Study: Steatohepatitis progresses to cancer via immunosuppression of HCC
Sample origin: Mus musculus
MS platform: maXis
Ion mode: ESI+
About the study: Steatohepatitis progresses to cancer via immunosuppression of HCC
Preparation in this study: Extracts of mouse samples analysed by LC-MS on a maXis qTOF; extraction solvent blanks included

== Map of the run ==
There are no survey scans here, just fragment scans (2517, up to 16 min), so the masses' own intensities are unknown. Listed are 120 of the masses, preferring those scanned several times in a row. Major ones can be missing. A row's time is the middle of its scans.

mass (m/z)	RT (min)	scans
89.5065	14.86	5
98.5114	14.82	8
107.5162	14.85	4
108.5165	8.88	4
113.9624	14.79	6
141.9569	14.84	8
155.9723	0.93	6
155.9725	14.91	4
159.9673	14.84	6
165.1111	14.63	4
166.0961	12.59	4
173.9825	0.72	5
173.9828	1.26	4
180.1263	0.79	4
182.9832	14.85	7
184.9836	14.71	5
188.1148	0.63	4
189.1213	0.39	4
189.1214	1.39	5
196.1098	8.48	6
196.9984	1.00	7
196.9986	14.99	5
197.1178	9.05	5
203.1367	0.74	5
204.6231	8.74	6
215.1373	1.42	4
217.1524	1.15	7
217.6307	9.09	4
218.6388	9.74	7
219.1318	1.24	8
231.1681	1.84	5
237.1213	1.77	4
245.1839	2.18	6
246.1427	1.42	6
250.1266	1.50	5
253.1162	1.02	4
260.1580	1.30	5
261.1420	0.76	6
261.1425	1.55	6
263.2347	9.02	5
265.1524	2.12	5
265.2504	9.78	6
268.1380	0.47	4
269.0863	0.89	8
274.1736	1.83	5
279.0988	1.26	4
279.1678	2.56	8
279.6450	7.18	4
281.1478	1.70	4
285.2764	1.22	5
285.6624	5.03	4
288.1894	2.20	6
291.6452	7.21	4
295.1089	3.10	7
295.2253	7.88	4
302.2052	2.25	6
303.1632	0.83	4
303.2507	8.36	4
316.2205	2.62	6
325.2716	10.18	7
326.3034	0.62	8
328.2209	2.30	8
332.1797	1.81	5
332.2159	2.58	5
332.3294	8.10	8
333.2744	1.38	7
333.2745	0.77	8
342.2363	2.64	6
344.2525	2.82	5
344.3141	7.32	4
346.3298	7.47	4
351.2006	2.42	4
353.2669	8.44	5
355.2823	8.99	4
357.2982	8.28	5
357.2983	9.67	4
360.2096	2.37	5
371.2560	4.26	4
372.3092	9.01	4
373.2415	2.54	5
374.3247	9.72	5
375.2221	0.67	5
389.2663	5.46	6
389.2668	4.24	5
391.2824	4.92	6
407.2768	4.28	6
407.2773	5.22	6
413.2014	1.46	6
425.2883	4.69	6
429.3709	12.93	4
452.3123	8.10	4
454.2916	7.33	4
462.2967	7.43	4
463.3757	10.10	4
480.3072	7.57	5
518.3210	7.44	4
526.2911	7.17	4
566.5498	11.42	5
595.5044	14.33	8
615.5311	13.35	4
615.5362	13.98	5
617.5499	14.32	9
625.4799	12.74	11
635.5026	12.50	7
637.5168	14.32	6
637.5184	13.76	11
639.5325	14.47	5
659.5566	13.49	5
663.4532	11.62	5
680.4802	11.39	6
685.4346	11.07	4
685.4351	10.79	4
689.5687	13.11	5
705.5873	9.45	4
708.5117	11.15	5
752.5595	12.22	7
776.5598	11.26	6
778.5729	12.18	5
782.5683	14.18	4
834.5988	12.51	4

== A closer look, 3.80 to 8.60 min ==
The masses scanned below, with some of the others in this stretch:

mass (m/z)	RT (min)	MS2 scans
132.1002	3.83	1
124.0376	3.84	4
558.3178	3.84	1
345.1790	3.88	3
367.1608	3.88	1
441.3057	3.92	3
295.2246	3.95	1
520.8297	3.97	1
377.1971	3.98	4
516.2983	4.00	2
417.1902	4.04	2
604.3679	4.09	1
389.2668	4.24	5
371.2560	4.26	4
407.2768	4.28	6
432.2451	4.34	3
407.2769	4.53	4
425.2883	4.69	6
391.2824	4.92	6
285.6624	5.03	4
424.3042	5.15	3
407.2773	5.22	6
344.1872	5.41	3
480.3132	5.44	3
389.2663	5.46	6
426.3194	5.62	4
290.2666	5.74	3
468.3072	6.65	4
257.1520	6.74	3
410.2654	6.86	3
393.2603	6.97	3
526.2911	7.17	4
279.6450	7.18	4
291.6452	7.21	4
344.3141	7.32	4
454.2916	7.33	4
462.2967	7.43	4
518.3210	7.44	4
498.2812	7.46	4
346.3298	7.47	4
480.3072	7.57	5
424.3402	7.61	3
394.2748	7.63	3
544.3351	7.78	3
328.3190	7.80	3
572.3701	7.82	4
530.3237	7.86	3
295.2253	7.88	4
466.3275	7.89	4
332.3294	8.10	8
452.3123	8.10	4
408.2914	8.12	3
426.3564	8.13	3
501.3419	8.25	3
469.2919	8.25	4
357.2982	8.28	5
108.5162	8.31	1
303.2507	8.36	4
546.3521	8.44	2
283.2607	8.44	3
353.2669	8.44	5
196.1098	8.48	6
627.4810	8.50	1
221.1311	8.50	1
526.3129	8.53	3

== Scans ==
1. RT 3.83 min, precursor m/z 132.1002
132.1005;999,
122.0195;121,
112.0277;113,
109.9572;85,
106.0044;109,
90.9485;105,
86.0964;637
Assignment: Ion C6H14NO2+, likely [M+H]+ of C6H13NO2; structure open.
Candidates for C6H13NO2 [M+H]+, with the chance of each: 0.15 Isoleucine, CCC(C)C(N)C(=O)O; 0.04 Leucine, CC(C)CC(N)C(=O)O; 0.81 none of these
Annotated peaks: 86.0964: C5H12N+ (loss of CH2O2); 132.1005: precursor

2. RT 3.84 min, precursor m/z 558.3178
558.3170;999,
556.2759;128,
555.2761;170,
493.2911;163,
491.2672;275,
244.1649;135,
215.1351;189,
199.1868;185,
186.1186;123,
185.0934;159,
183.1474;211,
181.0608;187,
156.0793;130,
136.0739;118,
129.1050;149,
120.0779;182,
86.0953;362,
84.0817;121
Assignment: Tentative composition C30H49KNO6+. This ion alone may not settle the call.

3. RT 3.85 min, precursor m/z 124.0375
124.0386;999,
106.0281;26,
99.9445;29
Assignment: Tentative composition C6H6NO2+. This scan alone may not settle the call.

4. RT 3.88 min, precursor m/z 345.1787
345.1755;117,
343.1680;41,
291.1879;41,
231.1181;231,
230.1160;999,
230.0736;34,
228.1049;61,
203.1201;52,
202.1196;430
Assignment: Ion C19H25N2O4+, likely [M+H]+ of C19H24N2O4; structure open. This scan alone may not settle the call.
Annotated peaks: 202.1196: C13H16NO+; 230.1160: C14H16NO2+; 345.1755: precursor

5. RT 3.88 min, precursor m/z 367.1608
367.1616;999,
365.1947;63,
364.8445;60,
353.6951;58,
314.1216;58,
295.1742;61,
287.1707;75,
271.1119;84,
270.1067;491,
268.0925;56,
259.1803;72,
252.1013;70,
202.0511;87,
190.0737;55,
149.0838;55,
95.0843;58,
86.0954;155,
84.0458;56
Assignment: Elutes with scan 4, and the two masses fit one molecule, C19H24N2O4, as [M+H]+ there and [M+Na]+ here. The ion is then C19H24N2NaO4+.
Annotated peaks: 86.0954: C5H12N+; 95.0843: C7H11+; 252.1013: C16H14NO2+; 259.1803: C16H23N2O+; 270.1067: C14H17NNaO3+ (loss of C5H7NO); 295.1742: C17H24N2NaO+ (loss of C2O3); 367.1616: precursor

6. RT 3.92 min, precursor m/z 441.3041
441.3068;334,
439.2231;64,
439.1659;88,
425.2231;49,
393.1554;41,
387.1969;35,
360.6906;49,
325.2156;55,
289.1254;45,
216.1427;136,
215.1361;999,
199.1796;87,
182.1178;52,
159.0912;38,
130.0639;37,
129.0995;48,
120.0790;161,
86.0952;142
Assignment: Ion C22H41N4O5+, likely [M+H]+ of C22H40N4O5; structure open. This scan alone may not settle the call.
Candidates for C22H40N4O5 [M+H]+, with the chance of each: 0.04 CCC(C)C(NC(=O)C(N)CC(C)C)C(=O)N1CCCC1C(=O)NC(C(=O)O)C(C)C (in silico); 0.03 CC(C)CC(N)C(=O)NC(CC(C)C)C(=O)N1CCCC1C(=O)NC(C(=O)O)C(C)C (in silico); 0.03 CCC(C)C(N)C(=O)NC(CC(C)C)C(=O)N1CCCC1C(=O)NC(C(=O)O)C(C)C (in silico); 0.90 none of these
Annotated peaks: 86.0952: C5H12N+; 120.0790: C8H10N+; 129.0995: C6H13N2O+; 182.1178: C10H16NO2+; 199.1796: C11H23N2O+; 215.1361: C10H19N2O3+; 441.3068: precursor

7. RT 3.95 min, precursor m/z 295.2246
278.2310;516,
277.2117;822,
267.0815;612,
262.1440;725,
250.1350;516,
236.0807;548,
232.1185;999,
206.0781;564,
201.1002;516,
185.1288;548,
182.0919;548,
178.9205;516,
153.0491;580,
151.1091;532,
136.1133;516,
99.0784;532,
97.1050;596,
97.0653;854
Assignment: Tentative composition C18H31O3+. Some main peaks are unassigned, so the spectrum may be mixed.

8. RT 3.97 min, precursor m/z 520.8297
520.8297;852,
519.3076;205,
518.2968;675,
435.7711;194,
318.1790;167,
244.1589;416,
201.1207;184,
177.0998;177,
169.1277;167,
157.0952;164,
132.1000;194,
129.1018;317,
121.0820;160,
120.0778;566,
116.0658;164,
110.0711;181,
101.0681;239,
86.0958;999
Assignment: Fragments with one fitting formula: 86.0958 C5H12N+. Possible markers: 86.0958 (leucine or isoleucine immonium).

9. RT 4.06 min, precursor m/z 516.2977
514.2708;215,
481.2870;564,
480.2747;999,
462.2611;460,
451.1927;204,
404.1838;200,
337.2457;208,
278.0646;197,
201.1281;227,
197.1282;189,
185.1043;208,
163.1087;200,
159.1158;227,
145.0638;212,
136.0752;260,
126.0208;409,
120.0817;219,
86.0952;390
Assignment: Tentative composition C26H46NO7S+. Likely class: Steroids and steroid derivatives.
Annotated peaks: 86.0952: C5H12N+; 120.0817: C5H14NS+; 126.0208: C2H8NO3S+; 136.0752: C8H10NO+; 145.0638: C10H9O+; 159.1158: C12H15+; 163.1087: C11H15O+; 201.1281: C11H21OS+; 462.2611: C26H40NO4S+ (loss of 3 H2O); 480.2747: C26H42NO5S+ (loss of 2 H2O)

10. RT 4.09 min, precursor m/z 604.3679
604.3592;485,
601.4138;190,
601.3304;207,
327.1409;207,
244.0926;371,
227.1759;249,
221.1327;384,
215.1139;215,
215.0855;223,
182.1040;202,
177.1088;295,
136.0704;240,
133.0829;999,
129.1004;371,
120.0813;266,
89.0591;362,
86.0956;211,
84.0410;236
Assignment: Fragments with one fitting formula: 89.0591 C4H9O2+, 86.0956 C5H12N+. Possible markers: 89.0591 (polyethylene glycol unit), 86.0956 (leucine or isoleucine immonium).

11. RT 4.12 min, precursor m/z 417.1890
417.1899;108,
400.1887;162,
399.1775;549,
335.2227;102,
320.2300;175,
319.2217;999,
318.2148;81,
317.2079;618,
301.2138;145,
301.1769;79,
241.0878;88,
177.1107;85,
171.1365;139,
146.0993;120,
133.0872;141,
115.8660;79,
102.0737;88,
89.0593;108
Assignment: Mass differences fit H2O to 399.1775. Fragments with one fitting formula: 89.0593 C4H9O2+.

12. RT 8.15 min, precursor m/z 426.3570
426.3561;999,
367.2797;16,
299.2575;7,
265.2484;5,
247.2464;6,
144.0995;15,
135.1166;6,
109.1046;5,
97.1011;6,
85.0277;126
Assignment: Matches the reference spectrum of CAR 18:1: C25H47NO4, ion [M+H]+. (acylcarnitine).
Annotated peaks: 85.0277: C4H5O2+; 135.1166: C10H15+; 144.0995: C7H14NO2+; 265.2484: C18H33O+; 367.2797: C22H39O4+ (loss of C3H9N); 426.3561: precursor

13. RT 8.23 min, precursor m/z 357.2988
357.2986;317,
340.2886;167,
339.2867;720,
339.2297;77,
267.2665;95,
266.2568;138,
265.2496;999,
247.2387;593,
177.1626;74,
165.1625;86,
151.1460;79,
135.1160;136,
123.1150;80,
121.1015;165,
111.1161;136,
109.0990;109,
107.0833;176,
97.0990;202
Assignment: C21H40O4, [M+H]+: MG 18:1 or an isomer (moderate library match). (monoacylglycerol).
Annotated peaks: 97.0990: C7H13+; 107.0833: C8H11+; 109.0990: C8H13+; 111.1161: C8H15+; 121.1015: C9H13+; 123.1150: C9H15+; 135.1160: C10H15+; 151.1460: C11H19+; 165.1625: C12H21+; 177.1626: C13H21+; 247.2387: C18H31+; 265.2496: C18H33O+ (loss of C3H8O3); 339.2867: C21H39O3+ (loss of H2O); 357.2986: precursor

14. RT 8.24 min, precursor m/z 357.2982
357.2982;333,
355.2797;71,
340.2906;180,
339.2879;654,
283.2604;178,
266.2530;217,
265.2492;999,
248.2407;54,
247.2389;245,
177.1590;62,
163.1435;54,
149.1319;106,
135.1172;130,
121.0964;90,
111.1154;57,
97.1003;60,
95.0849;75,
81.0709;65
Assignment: Level 3: C21H40O4 | [M+H]+ | MG 18:1 or isomer. (monoacylglycerol).
Annotated peaks: 95.0849: C7H11+; 97.1003: C7H13+; 111.1154: C8H15+; 135.1172: C10H15+; 149.1319: C11H17+; 247.2389: C18H31+; 265.2492: C18H33O+ (loss of C3H8O3); 283.2604: C18H35O2+ (loss of C3H6O2); 339.2879: C21H39O3+ (loss of H2O); 357.2982: precursor

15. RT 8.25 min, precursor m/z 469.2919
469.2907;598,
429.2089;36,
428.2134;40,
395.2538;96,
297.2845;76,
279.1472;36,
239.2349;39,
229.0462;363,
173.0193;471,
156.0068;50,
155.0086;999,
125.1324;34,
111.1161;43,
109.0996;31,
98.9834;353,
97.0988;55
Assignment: Lipid LPG O-16:1 (C22H45O8P, [M+H]+); chains and positions are not fixed.
Annotated peaks: 97.0988: C7H13+; 98.9834: H4O4P+; 111.1161: C8H15+; 155.0086: C3H8O5P+; 173.0193: C3H10O6P+; 395.2538: C19H40O6P+ (loss of C3H6O2); 469.2907: precursor

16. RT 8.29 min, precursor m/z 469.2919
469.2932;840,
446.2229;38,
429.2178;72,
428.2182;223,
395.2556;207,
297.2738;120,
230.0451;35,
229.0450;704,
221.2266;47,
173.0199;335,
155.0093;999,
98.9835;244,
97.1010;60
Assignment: Lipid LPG O-16:1 (C22H45O8P, [M+H]+); chains and positions are not fixed.
Annotated peaks: 97.1010: C7H13+; 98.9835: H4O4P+; 155.0093: C3H8O5P+; 173.0199: C3H10O6P+; 221.2266: C16H29+; 297.2738: C19H37O2+; 395.2556: C19H40O6P+ (loss of C3H6O2); 469.2932: precursor

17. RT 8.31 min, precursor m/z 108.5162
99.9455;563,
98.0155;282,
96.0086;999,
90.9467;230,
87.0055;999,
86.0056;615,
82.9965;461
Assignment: Not annotated.

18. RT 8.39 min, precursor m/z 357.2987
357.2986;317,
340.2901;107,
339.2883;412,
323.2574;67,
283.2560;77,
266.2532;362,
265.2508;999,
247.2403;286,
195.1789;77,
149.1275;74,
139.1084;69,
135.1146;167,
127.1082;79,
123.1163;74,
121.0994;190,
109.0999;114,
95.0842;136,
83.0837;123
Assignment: Ion C21H41O4+, likely [M+H]+ of C21H40O4; structure open. Likely class: Glycerolipids.
Annotated peaks: 83.0837: C6H11+; 95.0842: C7H11+; 109.0999: C8H13+; 121.0994: C9H13+; 123.1163: C9H15+; 135.1146: C10H15+; 247.2403: C18H31+; 265.2508: C18H33O+ (loss of C3H8O3); 323.2574: C20H35O3+; 339.2883: C21H39O3+ (loss of H2O); 357.2986: precursor

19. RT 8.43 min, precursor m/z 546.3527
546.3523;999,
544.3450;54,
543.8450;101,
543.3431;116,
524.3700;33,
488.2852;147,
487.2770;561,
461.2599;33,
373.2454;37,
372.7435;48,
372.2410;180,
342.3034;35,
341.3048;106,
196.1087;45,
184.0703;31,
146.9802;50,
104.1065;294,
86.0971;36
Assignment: Tentative: LPC 18:0 (C26H54NO7P, [M+Na]+). (lysophosphatidylcholine).
Annotated peaks: 86.0971: C5H12N+; 104.1065: C5H14NO+; 146.9802: C2H5NaO4P+; 487.2770: C23H45NaO7P+ (loss of C3H9N); 546.3523: precursor

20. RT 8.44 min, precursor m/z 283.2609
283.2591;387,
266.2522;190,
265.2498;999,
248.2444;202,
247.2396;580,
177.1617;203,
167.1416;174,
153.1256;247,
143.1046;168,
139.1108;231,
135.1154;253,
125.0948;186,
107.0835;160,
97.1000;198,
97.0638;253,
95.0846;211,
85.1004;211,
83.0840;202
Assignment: [M+H]+ of FA 18:1, C18H34O2; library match, given at the level the spectrum supports. Double-bond position and branching are not determined. (fatty acid).
Annotated peaks: 95.0846: C7H11+; 97.0638: C6H9O+; 97.1000: C7H13+; 107.0835: C8H11+; 125.0948: C8H13O+; 135.1154: C10H15+; 139.1108: C9H15O+; 143.1046: C8H15O2+; 153.1256: C10H17O+; 167.1416: C11H19O+; 247.2396: C18H31+ (loss of 2 H2O); 265.2498: C18H33O+ (loss of H2O); 283.2591: precursor

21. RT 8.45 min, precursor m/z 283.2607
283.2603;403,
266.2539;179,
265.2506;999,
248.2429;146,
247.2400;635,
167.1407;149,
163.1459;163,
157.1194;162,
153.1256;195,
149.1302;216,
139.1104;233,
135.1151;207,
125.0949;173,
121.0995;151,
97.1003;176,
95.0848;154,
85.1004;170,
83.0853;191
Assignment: The ion is C18H35O2+.
Annotated peaks: 83.0853: C6H11+; 85.1004: C6H13+; 95.0848: C7H11+; 97.1003: C7H13+; 121.0995: C9H13+; 125.0949: C8H13O+; 135.1151: C10H15+; 139.1104: C9H15O+; 149.1302: C11H17+; 153.1256: C10H17O+; 157.1194: C9H17O2+; 167.1407: C11H19O+; 247.2400: C18H31+ (loss of 2 H2O); 265.2506: C18H33O+ (loss of H2O); 283.2603: precursor

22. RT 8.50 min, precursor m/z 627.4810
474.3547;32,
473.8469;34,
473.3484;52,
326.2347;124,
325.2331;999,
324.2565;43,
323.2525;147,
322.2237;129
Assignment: The ion is C34H68NaO8+. Likely class: Glycerolipids.

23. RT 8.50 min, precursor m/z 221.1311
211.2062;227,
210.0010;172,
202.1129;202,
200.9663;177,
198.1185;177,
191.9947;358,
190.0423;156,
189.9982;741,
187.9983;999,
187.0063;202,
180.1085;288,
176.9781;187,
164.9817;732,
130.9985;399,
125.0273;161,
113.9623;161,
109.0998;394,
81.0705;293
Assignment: Fragments with one fitting formula: 81.0705 C6H9+.

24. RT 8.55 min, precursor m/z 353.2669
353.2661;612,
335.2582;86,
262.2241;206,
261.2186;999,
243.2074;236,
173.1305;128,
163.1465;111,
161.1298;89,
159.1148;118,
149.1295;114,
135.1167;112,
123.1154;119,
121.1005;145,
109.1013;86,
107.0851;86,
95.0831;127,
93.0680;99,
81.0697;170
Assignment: The ion is C21H37O4+. Likely class: Fatty Acyls.
Annotated peaks: 81.0697: C6H9+; 93.0680: C7H9+; 95.0831: C7H11+; 107.0851: C8H11+; 109.1013: C8H13+; 121.1005: C9H13+; 123.1154: C9H15+; 135.1167: C10H15+; 149.1295: C11H17+; 159.1148: C12H15+; 161.1298: C12H17+; 163.1465: C12H19+; 173.1305: C13H17+; 243.2074: C18H27+; 261.2186: C18H29O+ (loss of C3H8O3); 335.2582: C21H35O3+ (loss of H2O); 353.2661: precursor

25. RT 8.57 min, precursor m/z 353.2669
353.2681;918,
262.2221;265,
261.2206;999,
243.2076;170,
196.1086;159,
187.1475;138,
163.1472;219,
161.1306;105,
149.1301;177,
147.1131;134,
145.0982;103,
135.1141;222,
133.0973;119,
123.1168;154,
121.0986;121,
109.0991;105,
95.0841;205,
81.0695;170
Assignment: The ion is C21H37O4+.
Annotated peaks: 81.0695: C6H9+; 95.0841: C7H11+; 109.0991: C8H13+; 121.0986: C9H13+; 123.1168: C9H15+; 135.1141: C10H15+; 145.0982: C11H13+; 149.1301: C11H17+; 161.1306: C12H17+; 163.1472: C12H19+; 187.1475: C14H19+; 243.2076: C18H27+; 261.2206: C18H29O+ (loss of C3H8O3); 353.2681: precursor

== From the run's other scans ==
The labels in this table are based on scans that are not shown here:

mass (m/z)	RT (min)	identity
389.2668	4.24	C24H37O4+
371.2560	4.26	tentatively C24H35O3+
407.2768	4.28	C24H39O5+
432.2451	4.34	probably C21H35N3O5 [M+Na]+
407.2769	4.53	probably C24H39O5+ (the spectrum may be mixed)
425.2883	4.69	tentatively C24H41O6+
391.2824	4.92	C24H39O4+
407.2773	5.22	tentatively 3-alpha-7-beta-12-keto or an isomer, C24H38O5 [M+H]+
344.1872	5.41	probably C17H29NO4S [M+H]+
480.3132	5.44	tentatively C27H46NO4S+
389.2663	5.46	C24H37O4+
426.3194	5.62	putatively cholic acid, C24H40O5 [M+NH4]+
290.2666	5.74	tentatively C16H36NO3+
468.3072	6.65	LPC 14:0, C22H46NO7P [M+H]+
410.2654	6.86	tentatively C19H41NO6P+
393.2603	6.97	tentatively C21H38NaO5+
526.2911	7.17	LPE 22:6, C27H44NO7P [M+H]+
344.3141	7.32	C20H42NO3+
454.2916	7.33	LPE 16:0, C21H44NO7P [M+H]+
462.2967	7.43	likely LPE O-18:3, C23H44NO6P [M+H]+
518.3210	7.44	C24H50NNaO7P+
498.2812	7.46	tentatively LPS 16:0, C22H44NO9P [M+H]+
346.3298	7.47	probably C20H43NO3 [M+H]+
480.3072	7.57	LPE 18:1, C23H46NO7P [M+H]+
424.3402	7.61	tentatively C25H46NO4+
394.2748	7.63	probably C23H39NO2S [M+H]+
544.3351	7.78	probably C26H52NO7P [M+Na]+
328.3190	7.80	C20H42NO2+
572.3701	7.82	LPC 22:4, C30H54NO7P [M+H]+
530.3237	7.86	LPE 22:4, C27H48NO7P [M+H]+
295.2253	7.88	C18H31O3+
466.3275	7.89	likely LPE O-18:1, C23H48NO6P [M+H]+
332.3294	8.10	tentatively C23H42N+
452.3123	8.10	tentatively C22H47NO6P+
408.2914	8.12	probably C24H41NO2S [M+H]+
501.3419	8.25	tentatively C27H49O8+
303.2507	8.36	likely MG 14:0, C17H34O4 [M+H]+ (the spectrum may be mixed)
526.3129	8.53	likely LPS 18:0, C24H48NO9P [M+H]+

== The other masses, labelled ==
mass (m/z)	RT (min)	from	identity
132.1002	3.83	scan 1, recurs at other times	probably C6H13NO2 [M+H]+ (perhaps background, or a peak's tail)
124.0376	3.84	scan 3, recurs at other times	tentatively C6H6NO2+ (perhaps background, or a peak's tail)
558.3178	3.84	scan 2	tentatively C30H49KNO6+
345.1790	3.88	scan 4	probably C19H24N2O4 [M+H]+
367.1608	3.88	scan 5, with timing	probably [M+Na]+ of the molecule that gives 345.1790 (C19H24N2O4)
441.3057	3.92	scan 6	probably C22H40N4O5 [M+H]+
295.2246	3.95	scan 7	tentatively C18H31O3+ (the spectrum may be mixed)
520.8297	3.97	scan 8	not assigned
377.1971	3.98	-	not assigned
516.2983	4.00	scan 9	tentatively C26H46NO7S+
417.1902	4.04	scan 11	not assigned
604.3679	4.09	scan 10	not assigned
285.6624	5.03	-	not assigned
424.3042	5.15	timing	probably [M+NH4]+ of the molecule that gives 407.2773 (tentatively 3-alpha-7-beta-12-keto or an isomer)
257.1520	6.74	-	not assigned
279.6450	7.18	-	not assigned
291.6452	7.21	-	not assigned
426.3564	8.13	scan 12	putatively CAR 18:1, C25H47NO4 [M+H]+
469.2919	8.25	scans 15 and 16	LPG O-16:1, C22H45O8P [M+H]+
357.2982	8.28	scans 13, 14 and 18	tentatively MG 18:1 or an isomer, C21H40O4 [M+H]+
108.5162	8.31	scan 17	not assigned
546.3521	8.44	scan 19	tentatively LPC 18:0 or an isomer, C26H54NO7P [M+Na]+
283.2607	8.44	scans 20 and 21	putatively FA 18:1, C18H34O2 [M+H]+
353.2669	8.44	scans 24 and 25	C21H37O4+
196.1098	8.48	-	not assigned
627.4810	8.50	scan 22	C34H68NaO8+
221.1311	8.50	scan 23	not assigned

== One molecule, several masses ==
- At 3.88 min, 2 masses probably come from one molecule, C19H24N2O4: 345.1790 [M+H]+ and 367.1608 [M+Na]+.
- At 5.22 min, 2 masses probably come from one molecule, tentatively 3-alpha-7-beta-12-keto or an isomer (C24H38O5): 407.2773 [M+H]+ and 424.3042 [M+NH4]+.